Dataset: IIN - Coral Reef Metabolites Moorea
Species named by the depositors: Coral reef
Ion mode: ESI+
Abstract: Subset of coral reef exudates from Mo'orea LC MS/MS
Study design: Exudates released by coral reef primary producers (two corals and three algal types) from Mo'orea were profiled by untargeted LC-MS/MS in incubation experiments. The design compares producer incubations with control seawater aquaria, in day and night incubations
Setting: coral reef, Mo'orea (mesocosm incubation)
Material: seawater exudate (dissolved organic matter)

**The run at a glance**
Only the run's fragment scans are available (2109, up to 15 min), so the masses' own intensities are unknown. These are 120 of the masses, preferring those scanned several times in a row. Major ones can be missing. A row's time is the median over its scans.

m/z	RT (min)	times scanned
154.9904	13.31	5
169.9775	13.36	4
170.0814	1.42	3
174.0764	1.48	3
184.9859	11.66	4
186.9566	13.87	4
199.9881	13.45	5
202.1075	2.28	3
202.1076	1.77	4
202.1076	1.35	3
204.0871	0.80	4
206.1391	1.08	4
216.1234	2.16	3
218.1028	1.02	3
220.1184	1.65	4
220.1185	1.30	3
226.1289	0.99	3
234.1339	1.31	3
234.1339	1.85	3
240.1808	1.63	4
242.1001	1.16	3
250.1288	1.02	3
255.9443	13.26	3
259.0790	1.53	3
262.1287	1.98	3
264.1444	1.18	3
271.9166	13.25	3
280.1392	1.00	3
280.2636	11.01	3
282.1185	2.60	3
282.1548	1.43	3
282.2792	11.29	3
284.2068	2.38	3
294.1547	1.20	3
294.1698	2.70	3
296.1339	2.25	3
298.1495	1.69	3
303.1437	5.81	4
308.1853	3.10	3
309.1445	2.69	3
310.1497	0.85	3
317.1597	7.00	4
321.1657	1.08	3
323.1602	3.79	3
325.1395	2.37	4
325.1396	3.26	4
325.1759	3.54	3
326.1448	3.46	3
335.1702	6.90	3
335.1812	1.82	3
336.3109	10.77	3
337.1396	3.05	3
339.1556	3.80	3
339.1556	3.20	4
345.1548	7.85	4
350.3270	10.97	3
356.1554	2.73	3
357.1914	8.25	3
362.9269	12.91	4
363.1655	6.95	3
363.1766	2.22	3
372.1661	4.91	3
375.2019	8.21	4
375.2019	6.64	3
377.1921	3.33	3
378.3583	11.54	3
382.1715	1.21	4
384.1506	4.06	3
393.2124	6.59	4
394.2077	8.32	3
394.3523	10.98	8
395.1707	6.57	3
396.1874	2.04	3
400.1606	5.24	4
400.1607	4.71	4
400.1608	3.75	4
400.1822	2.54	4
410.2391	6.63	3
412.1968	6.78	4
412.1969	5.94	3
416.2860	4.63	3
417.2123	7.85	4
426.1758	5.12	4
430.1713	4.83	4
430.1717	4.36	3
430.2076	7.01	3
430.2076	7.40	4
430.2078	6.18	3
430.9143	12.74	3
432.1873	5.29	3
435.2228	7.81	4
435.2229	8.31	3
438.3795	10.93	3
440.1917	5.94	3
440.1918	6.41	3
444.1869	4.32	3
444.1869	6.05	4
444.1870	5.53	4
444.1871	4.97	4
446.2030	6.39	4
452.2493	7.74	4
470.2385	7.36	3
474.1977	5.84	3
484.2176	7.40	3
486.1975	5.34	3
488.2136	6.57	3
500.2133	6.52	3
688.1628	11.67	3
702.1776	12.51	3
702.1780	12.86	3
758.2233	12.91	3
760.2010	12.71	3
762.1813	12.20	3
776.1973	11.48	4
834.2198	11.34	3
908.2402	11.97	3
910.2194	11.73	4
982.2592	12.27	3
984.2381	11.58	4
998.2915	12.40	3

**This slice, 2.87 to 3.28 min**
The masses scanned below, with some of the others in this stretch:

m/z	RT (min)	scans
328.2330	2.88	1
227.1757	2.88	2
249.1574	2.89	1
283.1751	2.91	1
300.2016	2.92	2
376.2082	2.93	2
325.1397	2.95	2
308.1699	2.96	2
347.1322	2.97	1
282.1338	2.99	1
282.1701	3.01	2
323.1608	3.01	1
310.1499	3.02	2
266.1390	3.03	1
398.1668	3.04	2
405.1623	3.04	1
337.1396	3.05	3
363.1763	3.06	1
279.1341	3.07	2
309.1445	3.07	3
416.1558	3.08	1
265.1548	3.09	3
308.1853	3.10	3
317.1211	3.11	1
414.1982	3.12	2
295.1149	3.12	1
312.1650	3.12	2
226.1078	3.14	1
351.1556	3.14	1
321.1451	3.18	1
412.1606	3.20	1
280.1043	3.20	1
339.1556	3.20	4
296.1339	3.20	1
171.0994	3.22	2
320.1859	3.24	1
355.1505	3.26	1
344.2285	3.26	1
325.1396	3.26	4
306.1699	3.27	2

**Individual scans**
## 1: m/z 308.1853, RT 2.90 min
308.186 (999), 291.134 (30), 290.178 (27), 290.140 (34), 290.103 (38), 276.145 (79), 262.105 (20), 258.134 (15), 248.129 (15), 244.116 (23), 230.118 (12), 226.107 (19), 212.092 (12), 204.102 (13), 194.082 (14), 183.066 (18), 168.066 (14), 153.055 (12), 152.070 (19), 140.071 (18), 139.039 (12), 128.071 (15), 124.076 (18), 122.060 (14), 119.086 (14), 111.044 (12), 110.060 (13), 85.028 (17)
Best ion formula, uncertain: C17H26NO4+. This scan alone may not settle the call.
Annotated peaks:
- 85.028 C4H5O2+
- 110.060 C6H8NO+ loss of C11H18O3
- 111.044 C6H7O2+ loss of C11H19NO2
- 119.086 C9H11+ loss of C8H15NO4
- 122.060 C7H8NO+ loss of C10H18O3
- 124.076 C7H10NO+ loss of C10H16O3
- 128.071 C6H10NO2+ loss of C11H16O2
- 139.039 C7H7O3+ loss of C10H19NO
- 140.071 C7H10NO2+ loss of C10H16O2
- 152.070 C8H10NO2+ loss of C9H16O2
- 153.055 C8H9O3+ loss of C9H17NO
- 168.066 C8H10NO3+ loss of C9H16O
- 183.066 C9H11O4+ loss of C8H15N
- 194.082 C10H12NO3+ loss of C7H14O
- 204.102 C12H14NO2+ loss of C5H12O2
- 212.092 C10H14NO4+ loss of C7H12
- 226.107 C11H16NO4+ loss of C6H10
- 230.118 C14H16NO2+
- 248.129 C14H18NO3+ loss of C3H8O
- 308.186 C17H26NO4+ precursor

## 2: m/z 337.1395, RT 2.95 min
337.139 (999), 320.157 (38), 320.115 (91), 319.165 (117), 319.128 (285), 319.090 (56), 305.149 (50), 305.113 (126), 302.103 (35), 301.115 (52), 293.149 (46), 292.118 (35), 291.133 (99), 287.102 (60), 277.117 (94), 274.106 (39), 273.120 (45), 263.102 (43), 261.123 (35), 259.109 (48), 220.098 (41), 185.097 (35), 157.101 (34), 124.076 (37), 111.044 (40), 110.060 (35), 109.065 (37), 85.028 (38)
Best ion formula, uncertain: C16H21N2O6+.
Annotated peaks:
- 85.028 C4H5O2+
- 109.065 C7H9O+
- 110.060 C6H8NO+
- 111.044 C6H7O2+
- 124.076 C7H10NO+
- 157.101 C12H13+ loss of C4H8N2O6
- 185.097 C13H13O+ loss of C3H8N2O5
- 220.098 C12H14NO3+ loss of C4H7NO3
- 261.123 C14H17N2O3+ loss of C2H4O3
- 263.102 C13H15N2O4+ loss of C3H6O2
- 273.120 C12H19NO6+•
- 277.117 C14H17N2O4+ loss of C2H4O2
- 287.102 C15H15N2O4+
- 292.118 C15H18NO5+ loss of CH3NO
- 293.149 C15H21N2O4+ loss of CO2
- 302.103 C16H16NO5+ loss of H2O + NH3
- 305.113 C15H17N2O5+ loss of CH4O
- 319.128 C16H19N2O5+ loss of H2O
- 337.139 C16H21N2O6+ precursor

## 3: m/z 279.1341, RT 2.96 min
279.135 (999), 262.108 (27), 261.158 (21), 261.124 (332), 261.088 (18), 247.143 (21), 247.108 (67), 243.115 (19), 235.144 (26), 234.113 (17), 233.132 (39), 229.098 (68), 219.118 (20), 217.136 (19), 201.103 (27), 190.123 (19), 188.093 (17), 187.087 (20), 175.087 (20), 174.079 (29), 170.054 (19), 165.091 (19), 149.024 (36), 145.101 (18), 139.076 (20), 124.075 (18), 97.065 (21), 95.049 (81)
Composition C14H19N2O4+; not identified further.
Annotated peaks:
- 95.049 C6H7O+ loss of C8H12N2O3
- 97.065 C6H9O+ loss of C8H10N2O3
- 124.075 C7H10NO+ loss of C7H9NO3
- 139.076 C8H11O2+ loss of C6H8N2O2
- 145.101 C11H13+ loss of C3H6N2O4
- 149.024 C8H5O3+ loss of C6H14N2O
- 165.091 C10H13O2+ loss of C4H6N2O2
- 175.087 C10H11N2O+ loss of C4H8O3
- 187.087 C11H11N2O+ loss of C3H8O3
- 188.093 C8H14NO4+ loss of C6H5N
- 190.123 C12H16NO+ loss of C2H3NO3
- 201.103 C12H13N2O+ loss of C2H6O3
- 229.098 C13H13N2O2+
- 234.113 C13H16NO3+ loss of CH3NO
- 235.144 C13H19N2O2+ loss of CO2
- 247.108 C13H15N2O3+ loss of CH4O
- 261.124 C14H17N2O3+ loss of H2O
- 262.108 C14H16NO4+ loss of NH3
- 279.135 C14H19N2O4+ precursor

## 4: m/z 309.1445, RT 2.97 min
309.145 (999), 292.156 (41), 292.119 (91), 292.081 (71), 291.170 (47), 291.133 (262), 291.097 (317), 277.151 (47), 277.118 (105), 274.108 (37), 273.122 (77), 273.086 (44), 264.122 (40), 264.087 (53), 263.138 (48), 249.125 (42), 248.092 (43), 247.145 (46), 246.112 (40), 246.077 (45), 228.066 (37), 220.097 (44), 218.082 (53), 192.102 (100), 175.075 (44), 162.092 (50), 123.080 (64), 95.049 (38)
Composition C15H21N2O5+; not identified further.
Annotated peaks:
- 95.049 C6H7O+
- 123.080 C8H11O+ loss of C7H10N2O4
- 162.092 C10H12NO+ loss of C5H9NO4
- 175.075 C11H11O2+ loss of C4H10N2O3
- 192.102 C11H14NO2+ loss of C4H7NO3
- 218.082 C12H12NO3+ loss of C3H9NO2
- 220.097 C12H14NO3+ loss of C3H7NO2
- 228.066 C13H10NO3+
- 246.077 C13H12NO4+
- 246.112 C14H16NO3+ loss of CH5NO2
- 247.145 C14H19N2O2+ loss of CH2O3
- 248.092 C13H14NO4+ loss of C2H7NO
- 263.138 C14H19N2O3+ loss of CH2O2
- 264.087 C13H14NO5+ loss of C2H7N
- 274.108 C15H16NO4+ loss of H2O + NH3
- 277.118 C14H17N2O4+ loss of CH4O
- 291.133 C15H19N2O4+ loss of H2O
- 292.119 C15H18NO5+ loss of NH3
- 309.145 C15H21N2O5+ precursor

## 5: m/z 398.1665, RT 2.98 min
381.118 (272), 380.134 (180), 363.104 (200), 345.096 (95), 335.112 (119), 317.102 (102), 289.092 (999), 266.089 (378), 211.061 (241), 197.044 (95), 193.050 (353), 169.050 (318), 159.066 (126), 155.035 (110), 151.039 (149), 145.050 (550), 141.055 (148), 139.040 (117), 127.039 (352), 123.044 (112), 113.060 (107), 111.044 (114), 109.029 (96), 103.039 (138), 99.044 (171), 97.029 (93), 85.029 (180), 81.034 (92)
Small ions: 169.050 C8H9O4+, 159.066 C7H11O4+, 155.035 C7H7O4+, 145.050 C6H9O4+, 141.055 C7H9O3+, 139.040 C7H7O3+, 127.039 C6H7O3+, 123.044 C7H7O2+, 113.060 C6H9O2+, 111.044 C6H7O2+, 109.029 C6H5O2+, 103.039 C4H7O3+, 99.044 C5H7O2+, 97.029 C5H5O2+, 85.029 C4H5O2+, 81.034 C5H5O+.

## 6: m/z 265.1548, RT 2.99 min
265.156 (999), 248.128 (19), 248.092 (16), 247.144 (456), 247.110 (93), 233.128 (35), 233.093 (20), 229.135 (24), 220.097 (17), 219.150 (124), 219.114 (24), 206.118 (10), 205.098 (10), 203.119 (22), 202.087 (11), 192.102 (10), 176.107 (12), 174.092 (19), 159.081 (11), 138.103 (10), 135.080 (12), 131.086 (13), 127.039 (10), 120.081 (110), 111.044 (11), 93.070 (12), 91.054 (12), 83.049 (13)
Composition C14H21N2O3+; not identified further.
Annotated peaks:
- 120.081 C8H10N+ loss of C6H11NO3
- 174.092 C11H12NO+ loss of C3H9NO2
- 203.119 C12H15N2O+ loss of C2H6O2
- 219.150 C13H19N2O+ loss of CH2O2
- 233.128 C13H17N2O2+ loss of CH4O
- 247.144 C14H19N2O2+ loss of H2O
- 248.128 C14H18NO3+ loss of NH3
- 265.156 C14H21N2O3+ precursor

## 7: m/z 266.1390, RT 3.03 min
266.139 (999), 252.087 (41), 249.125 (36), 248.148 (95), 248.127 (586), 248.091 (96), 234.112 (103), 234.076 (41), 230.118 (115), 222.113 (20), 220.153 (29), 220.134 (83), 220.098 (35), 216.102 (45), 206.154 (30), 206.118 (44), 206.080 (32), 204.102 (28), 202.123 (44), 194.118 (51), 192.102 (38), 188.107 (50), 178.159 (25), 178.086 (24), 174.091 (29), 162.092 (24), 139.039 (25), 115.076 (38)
Composition C14H20NO4+; not identified further.
Annotated peaks:
- 115.076 C6H11O2+ loss of C8H9NO2
- 139.039 C7H7O3+ loss of C7H13NO
- 162.092 C10H12NO+ loss of C4H8O3
- 174.091 C11H12NO+ loss of C3H8O3
- 178.086 C10H12NO2+ loss of C4H8O2
- 178.159 C12H20N+ loss of C2O4
- 188.107 C12H14NO+ loss of C2H6O3
- 192.102 C11H14NO2+ loss of C3H6O2
- 194.118 C11H16NO2+ loss of C3H4O2
- 202.123 C13H16NO+ loss of CH2O2 + H2O
- 204.102 C12H14NO2+ loss of C2H6O2
- 206.118 C12H16NO2+ loss of C2H4O2
- 216.102 C13H14NO2+
- 220.134 C13H18NO2+ loss of CH2O2
- 230.118 C14H16NO2+ loss of 2 H2O
- 234.112 C13H16NO3+ loss of CH4O
- 248.127 C14H18NO3+ loss of H2O
- 266.139 C14H20NO4+ precursor

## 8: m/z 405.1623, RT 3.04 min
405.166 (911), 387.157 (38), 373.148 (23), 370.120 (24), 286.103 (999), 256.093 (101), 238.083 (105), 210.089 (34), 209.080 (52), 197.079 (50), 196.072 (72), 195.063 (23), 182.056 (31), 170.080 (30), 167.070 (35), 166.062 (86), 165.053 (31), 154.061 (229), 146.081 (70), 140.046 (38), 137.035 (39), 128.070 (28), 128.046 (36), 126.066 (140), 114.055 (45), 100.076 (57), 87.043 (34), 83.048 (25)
Small ions: 154.061 C6H8N3O2+, 146.081 C6H12NO3+, 126.066 C5H8N3O+, 100.076 C5H10NO+. Ranked ion formulas (unconfirmed): C15H25N4O9+, score 0.39.

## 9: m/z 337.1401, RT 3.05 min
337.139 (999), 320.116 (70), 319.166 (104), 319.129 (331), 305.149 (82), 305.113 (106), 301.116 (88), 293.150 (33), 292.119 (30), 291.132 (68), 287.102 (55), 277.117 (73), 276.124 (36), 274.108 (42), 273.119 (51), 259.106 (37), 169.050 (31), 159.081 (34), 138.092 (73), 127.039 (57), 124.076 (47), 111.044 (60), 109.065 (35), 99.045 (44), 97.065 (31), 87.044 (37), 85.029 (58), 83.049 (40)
Best ion formula, uncertain: C16H21N2O6+.
Annotated peaks:
- 83.049 C5H7O+
- 85.029 C4H5O2+
- 87.044 C4H7O2+
- 97.065 C6H9O+
- 99.045 C5H7O2+
- 109.065 C7H9O+
- 111.044 C6H7O2+
- 124.076 C7H10NO+
- 127.039 C6H7O3+
- 138.092 C8H12NO+ loss of C8H9NO5
- 159.081 C11H11O+ loss of C5H10N2O5
- 169.050 C8H9O4+ loss of C8H12N2O2
- 259.106 C11H17NO6+•
- 274.108 C15H16NO4+ loss of CH5NO2
- 276.124 C15H18NO4+ loss of CH3NO2
- 287.102 C15H15N2O4+
- 292.119 C15H18NO5+ loss of CH3NO
- 293.150 C15H21N2O4+ loss of CO2
- 305.113 C15H17N2O5+ loss of CH4O
- 319.129 C16H19N2O5+ loss of H2O
- 337.139 C16H21N2O6+ precursor

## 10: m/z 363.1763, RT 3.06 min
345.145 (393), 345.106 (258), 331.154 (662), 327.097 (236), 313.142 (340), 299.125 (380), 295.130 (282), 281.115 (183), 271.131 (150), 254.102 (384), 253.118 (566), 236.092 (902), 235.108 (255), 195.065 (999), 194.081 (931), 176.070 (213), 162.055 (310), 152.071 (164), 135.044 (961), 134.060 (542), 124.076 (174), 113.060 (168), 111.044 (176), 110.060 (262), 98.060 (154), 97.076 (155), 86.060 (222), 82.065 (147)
Ion C15H27N2O8+, likely [M+H]+ of C15H26N2O8; structure open.
Annotated peaks:
- 82.065 C5H8N+
- 86.060 C4H8NO+
- 97.076 C5H9N2+
- 98.060 C5H8NO+
- 110.060 C6H8NO+
- 111.044 C6H7O2+
- 113.060 C6H9O2+
- 124.076 C7H10NO+
- 134.060 C8H8NO+
- 135.044 C8H7O2+
- 152.071 C8H10NO2+
- 162.055 C9H8NO2+
- 176.070 C10H10NO2+
- 194.081 C10H12NO3+
- 195.065 C10H11O4+
- 235.108 C12H15N2O3+
- 236.092 C12H14NO4+
- 253.118 C12H17N2O4+
- 254.102 C12H16NO5+
- 281.115 C13H17N2O5+
- 295.130 C14H19N2O5+
- 299.125 C13H19N2O6+

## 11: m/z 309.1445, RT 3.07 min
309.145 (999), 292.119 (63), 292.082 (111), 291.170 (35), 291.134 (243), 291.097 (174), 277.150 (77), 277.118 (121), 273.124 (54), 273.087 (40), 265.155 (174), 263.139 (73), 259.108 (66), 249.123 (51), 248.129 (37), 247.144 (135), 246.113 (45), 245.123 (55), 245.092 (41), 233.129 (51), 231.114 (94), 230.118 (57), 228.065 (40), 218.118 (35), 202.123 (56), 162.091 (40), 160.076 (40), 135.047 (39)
Composition C15H21N2O5+; not identified further.
Annotated peaks:
- 160.076 C10H10NO+ loss of C5H11NO4
- 162.091 C10H12NO+ loss of C5H9NO4
- 202.123 C13H16NO+ loss of C2H5NO4
- 218.118 C13H16NO2+ loss of C2H5NO3
- 228.065 C13H10NO3+
- 230.118 C14H16NO2+ loss of CH5NO3
- 233.129 C13H17N2O2+ loss of C2H4O3
- 245.092 C13H13N2O3+
- 246.113 C14H16NO3+ loss of CH5NO2
- 247.144 C14H19N2O2+ loss of CH2O3
- 248.129 C14H18NO3+ loss of CH3NO2
- 249.123 C13H17N2O3+ loss of C2H4O2
- 259.108 C14H15N2O3+
- 263.139 C14H19N2O3+ loss of CH2O2
- 265.155 C14H21N2O3+ loss of CO2
- 273.124 C15H17N2O3+ loss of 2 H2O
- 277.118 C14H17N2O4+ loss of CH4O
- 291.134 C15H19N2O4+ loss of H2O
- 292.119 C15H18NO5+ loss of NH3
- 309.145 C15H21N2O5+ precursor

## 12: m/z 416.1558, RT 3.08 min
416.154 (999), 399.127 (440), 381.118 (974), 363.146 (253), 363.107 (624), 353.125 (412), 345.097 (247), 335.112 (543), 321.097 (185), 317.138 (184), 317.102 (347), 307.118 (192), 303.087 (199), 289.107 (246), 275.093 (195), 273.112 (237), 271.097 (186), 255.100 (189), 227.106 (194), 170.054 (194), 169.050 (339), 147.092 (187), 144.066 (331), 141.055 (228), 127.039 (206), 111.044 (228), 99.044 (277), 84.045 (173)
Composition C18H26NO10+; not identified further.
Annotated peaks:
- 99.044 C5H7O2+
- 111.044 C6H7O2+
- 127.039 C6H7O3+
- 141.055 C7H9O3+
- 169.050 C8H9O4+
- 227.106 C15H15O2+
- 271.097 C16H15O4+
- 273.112 C16H17O4+
- 275.093 C15H15O5+
- 289.107 C16H17O5+
- 303.087 C16H15O6+
- 307.118 C16H19O6+ loss of C2H7NO4
- 317.102 C17H17O6+
- 321.097 C16H17O7+
- 335.112 C17H19O7+
- 345.097 C18H17O7+
- 353.125 C17H21O8+ loss of CH5NO2
- 363.107 C18H19O8+ loss of 2 H2O + NH3
- 381.118 C18H21O9+ loss of H2O + NH3
- 416.154 C18H26NO10+ precursor

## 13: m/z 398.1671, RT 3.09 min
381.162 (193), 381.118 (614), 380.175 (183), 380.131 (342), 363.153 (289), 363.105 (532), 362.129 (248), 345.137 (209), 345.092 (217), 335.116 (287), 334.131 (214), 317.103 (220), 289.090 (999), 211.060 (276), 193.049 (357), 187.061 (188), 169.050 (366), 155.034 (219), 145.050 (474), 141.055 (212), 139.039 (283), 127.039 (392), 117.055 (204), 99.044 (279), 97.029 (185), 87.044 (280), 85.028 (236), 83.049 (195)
Small ions: 169.050 C8H9O4+, 155.034 C7H7O4+, 141.055 C7H9O3+, 139.039 C7H7O3+, 127.039 C6H7O3+, 117.055 C5H9O3+, 99.044 C5H7O2+, 97.029 C5H5O2+, 87.044 C4H7O2+, 85.028 C4H5O2+, 83.049 C5H7O+.

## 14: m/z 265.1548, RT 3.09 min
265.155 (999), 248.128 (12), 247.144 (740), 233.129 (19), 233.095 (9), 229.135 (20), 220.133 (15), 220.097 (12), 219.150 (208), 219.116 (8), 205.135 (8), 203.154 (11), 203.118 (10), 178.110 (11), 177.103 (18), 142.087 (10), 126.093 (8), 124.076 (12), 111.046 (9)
Composition C14H21N2O3+; not identified further.
Annotated peaks:
- 219.150 C13H19N2O+ loss of CH2O2
- 247.144 C14H19N2O2+ loss of H2O
- 265.155 C14H21N2O3+ precursor

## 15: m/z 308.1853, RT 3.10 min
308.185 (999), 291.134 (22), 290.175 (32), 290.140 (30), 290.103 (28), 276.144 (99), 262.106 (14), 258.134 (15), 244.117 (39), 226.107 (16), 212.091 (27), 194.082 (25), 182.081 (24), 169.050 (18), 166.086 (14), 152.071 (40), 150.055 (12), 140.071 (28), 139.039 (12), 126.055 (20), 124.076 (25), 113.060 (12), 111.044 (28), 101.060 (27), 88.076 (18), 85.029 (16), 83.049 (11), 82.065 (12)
Best ion formula, uncertain: C17H26NO4+. This scan alone may not settle the call.
Annotated peaks:
- 82.065 C5H8N+
- 83.049 C5H7O+
- 85.029 C4H5O2+
- 88.076 C4H10NO+
- 101.060 C5H9O2+
- 111.044 C6H7O2+ loss of C11H19NO2
- 113.060 C6H9O2+ loss of C11H17NO2
- 124.076 C7H10NO+ loss of C10H16O3
- 126.055 C6H8NO2+ loss of C11H18O2
- 139.039 C7H7O3+ loss of C10H19NO
- 140.071 C7H10NO2+ loss of C10H16O2
- 150.055 C8H8NO2+ loss of C9H18O2
- 152.071 C8H10NO2+ loss of C9H16O2
- 166.086 C9H12NO2+ loss of C8H14O2
- 169.050 C8H9O4+ loss of C9H17N
- 182.081 C9H12NO3+ loss of C8H14O
- 194.082 C10H12NO3+ loss of C7H14O
- 212.091 C10H14NO4+ loss of C7H12
- 226.107 C11H16NO4+ loss of C6H10
- 290.175 C17H24NO3+ loss of H2O
- 308.185 C17H26NO4+ precursor

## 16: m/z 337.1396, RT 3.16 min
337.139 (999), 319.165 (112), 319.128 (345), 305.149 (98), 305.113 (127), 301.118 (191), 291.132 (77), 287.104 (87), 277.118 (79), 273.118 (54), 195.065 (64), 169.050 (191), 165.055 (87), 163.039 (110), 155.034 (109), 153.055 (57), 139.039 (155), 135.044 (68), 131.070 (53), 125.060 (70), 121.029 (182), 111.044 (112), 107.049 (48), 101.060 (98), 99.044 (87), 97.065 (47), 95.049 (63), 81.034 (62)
Best ion formula, uncertain: C16H21N2O6+.
Annotated peaks:
- 81.034 C5H5O+
- 95.049 C6H7O+
- 97.065 C6H9O+
- 99.044 C5H7O2+
- 101.060 C5H9O2+
- 107.049 C7H7O+
- 111.044 C6H7O2+
- 121.029 C7H5O2+
- 125.060 C7H9O2+
- 131.070 C6H11O3+
- 135.044 C8H7O2+
- 139.039 C7H7O3+ loss of C9H14N2O3
- 153.055 C8H9O3+ loss of C8H12N2O3
- 155.034 C7H7O4+ loss of C9H14N2O2
- 163.039 C9H7O3+ loss of C7H14N2O3
- 165.055 C9H9O3+ loss of C7H12N2O3
- 169.050 C8H9O4+ loss of C8H12N2O2
- 195.065 C10H11O4+ loss of C6H10N2O2
- 277.118 C14H17N2O4+ loss of C2H4O2
- 287.104 C15H15N2O4+
- 301.118 C16H17N2O4+ loss of 2 H2O
- 305.113 C15H17N2O5+ loss of CH4O
- 319.128 C16H19N2O5+ loss of H2O
- 337.139 C16H21N2O6+ precursor

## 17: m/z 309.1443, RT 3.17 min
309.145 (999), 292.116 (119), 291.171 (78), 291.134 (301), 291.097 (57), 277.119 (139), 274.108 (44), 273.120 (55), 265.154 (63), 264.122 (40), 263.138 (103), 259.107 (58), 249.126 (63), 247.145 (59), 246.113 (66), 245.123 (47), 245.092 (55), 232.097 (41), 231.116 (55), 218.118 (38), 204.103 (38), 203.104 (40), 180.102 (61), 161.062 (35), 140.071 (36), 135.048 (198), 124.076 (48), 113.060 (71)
Composition C15H21N2O5+; not identified further.
Annotated peaks:
- 113.060 C6H9O2+ loss of C9H12N2O3
- 124.076 C7H10NO+ loss of C8H11NO4
- 140.071 C7H10NO2+ loss of C8H11NO3
- 180.102 C10H14NO2+ loss of C5H7NO3
- 204.103 C12H14NO2+ loss of C3H7NO3
- 218.118 C13H16NO2+ loss of C2H5NO3
- 232.097 C13H14NO3+ loss of C2H7NO2
- 245.092 C13H13N2O3+
- 246.113 C14H16NO3+ loss of CH5NO2
- 247.145 C14H19N2O2+ loss of CH2O3
- 259.107 C14H15N2O3+
- 265.154 C14H21N2O3+ loss of CO2
- 274.108 C15H16NO4+ loss of H2O + NH3
- 277.119 C14H17N2O4+ loss of CH4O
- 291.134 C15H19N2O4+ loss of H2O
- 309.145 C15H21N2O5+ precursor

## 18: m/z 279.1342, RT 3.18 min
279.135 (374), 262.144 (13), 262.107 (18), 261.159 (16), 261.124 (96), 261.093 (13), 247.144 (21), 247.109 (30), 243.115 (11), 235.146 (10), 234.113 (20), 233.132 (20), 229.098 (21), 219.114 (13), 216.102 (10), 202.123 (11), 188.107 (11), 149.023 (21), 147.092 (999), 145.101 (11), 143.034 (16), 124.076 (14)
Composition C14H19N2O4+; not identified further.
Annotated peaks:
- 147.092 C9H11N2+ loss of C5H8O4
- 261.124 C14H17N2O3+ loss of H2O
- 279.135 C14H19N2O4+ precursor

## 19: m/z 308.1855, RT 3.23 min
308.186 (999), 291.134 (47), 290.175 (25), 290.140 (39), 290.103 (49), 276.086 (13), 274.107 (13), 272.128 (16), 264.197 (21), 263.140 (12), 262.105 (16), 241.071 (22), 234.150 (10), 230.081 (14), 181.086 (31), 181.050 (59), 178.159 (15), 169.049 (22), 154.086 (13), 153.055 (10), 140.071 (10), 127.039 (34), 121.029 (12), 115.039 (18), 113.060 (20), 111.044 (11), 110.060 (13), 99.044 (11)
Best ion formula, uncertain: C17H26NO4+.
Annotated peaks:
- 99.044 C5H7O2+
- 110.060 C6H8NO+ loss of C11H18O3
- 111.044 C6H7O2+ loss of C11H19NO2
- 113.060 C6H9O2+ loss of C11H17NO2
- 115.039 C5H7O3+ loss of C12H19NO
- 121.029 C7H5O2+ loss of C10H21NO2
- 127.039 C6H7O3+ loss of C11H19NO
- 140.071 C7H10NO2+ loss of C10H16O2
- 153.055 C8H9O3+ loss of C9H17NO
- 154.086 C8H12NO2+ loss of C9H14O2
- 169.049 C8H9O4+ loss of C9H17N
- 178.159 C12H20N+ loss of C5H6O4
- 181.050 C9H9O4+ loss of C8H17N
- 181.086 C10H13O3+ loss of C7H13NO
- 234.150 C14H20NO2+ loss of C3H6O2
- 264.197 C16H26NO2+ loss of CO2
- 290.175 C17H24NO3+ loss of H2O
- 308.186 C17H26NO4+ precursor

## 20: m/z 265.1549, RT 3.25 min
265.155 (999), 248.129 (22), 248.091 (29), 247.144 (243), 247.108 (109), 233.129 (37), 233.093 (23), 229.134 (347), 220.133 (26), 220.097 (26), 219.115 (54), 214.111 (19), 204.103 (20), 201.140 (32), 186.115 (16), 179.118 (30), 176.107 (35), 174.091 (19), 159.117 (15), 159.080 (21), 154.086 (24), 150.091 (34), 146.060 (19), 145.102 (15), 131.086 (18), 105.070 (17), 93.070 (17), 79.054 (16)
Composition C14H21N2O3+; not identified further.
Annotated peaks:
- 79.054 C6H7+ loss of C8H14N2O3
- 93.070 C7H9+ loss of C7H12N2O3
- 105.070 C8H9+ loss of C6H12N2O3
- 131.086 C10H11+ loss of C4H10N2O3
- 145.102 C11H13+ loss of C3H8N2O3
- 146.060 C9H8NO+ loss of C5H13NO2
- 150.091 C9H12NO+ loss of C5H9NO2
- 154.086 C8H12NO2+ loss of C6H9NO
- 159.080 C11H11O+ loss of C3H10N2O2
- 159.117 C12H15+ loss of C2H6N2O3
- 174.091 C11H12NO+ loss of C3H9NO2
- 176.107 C11H14NO+ loss of C3H7NO2
- 179.118 C10H15N2O+ loss of C4H6O2
- 204.103 C12H14NO2+ loss of C2H7NO
- 220.097 C12H14NO3+ loss of C2H7N
- 220.133 C13H18NO2+ loss of CH3NO
- 229.134 C14H17N2O+ loss of 2 H2O
- 233.129 C13H17N2O2+ loss of CH4O
- 247.144 C14H19N2O2+ loss of H2O
- 248.129 C14H18NO3+ loss of NH3
- 265.155 C14H21N2O3+ precursor

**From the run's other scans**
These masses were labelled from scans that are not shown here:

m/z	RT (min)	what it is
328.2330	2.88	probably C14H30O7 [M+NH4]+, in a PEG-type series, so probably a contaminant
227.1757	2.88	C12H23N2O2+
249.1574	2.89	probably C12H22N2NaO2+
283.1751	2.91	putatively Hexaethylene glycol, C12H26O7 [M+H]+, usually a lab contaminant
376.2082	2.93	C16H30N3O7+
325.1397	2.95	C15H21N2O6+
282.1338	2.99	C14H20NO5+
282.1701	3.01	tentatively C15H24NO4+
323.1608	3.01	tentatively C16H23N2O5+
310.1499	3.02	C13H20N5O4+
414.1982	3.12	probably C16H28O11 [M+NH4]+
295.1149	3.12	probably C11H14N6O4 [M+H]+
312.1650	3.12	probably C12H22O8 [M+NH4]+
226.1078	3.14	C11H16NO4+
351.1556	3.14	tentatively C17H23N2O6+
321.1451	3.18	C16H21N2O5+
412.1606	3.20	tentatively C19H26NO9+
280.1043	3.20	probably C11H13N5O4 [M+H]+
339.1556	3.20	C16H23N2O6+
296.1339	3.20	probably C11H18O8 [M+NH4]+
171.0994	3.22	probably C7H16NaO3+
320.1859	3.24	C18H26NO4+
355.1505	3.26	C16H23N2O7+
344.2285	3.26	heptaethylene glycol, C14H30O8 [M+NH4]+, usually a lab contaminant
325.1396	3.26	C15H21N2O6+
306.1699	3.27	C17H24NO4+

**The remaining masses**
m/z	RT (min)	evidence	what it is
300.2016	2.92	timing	probably [M+NH4]+ of the molecule that gives 283.1751 (putatively Hexaethylene glycol), usually a lab contaminant
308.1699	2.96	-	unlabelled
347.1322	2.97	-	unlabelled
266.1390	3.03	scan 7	C14H20NO4+
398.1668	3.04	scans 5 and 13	unlabelled
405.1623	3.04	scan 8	unlabelled
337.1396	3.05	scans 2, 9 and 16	tentatively C16H21N2O6+
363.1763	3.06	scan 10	probably C15H26N2O8 [M+H]+
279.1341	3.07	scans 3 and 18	C14H19N2O4+
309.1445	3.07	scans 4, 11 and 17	C15H21N2O5+
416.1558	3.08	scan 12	C18H26NO10+
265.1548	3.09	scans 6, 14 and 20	C14H21N2O3+
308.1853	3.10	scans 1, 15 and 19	tentatively C17H26NO4+
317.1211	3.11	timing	probably [M+Na]+ of the molecule that gives 312.1650 (C12H22O8)

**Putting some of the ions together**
- At 2.91 min, 2 masses probably come from one molecule, putatively Hexaethylene glycol (C12H26O7), usually a lab contaminant: 283.1751 [M+H]+ and 300.2016 [M+NH4]+.
- At 3.12 min, 2 masses probably come from one molecule, C12H22O8: 312.1650 [M+NH4]+ and 317.1211 [M+Na]+.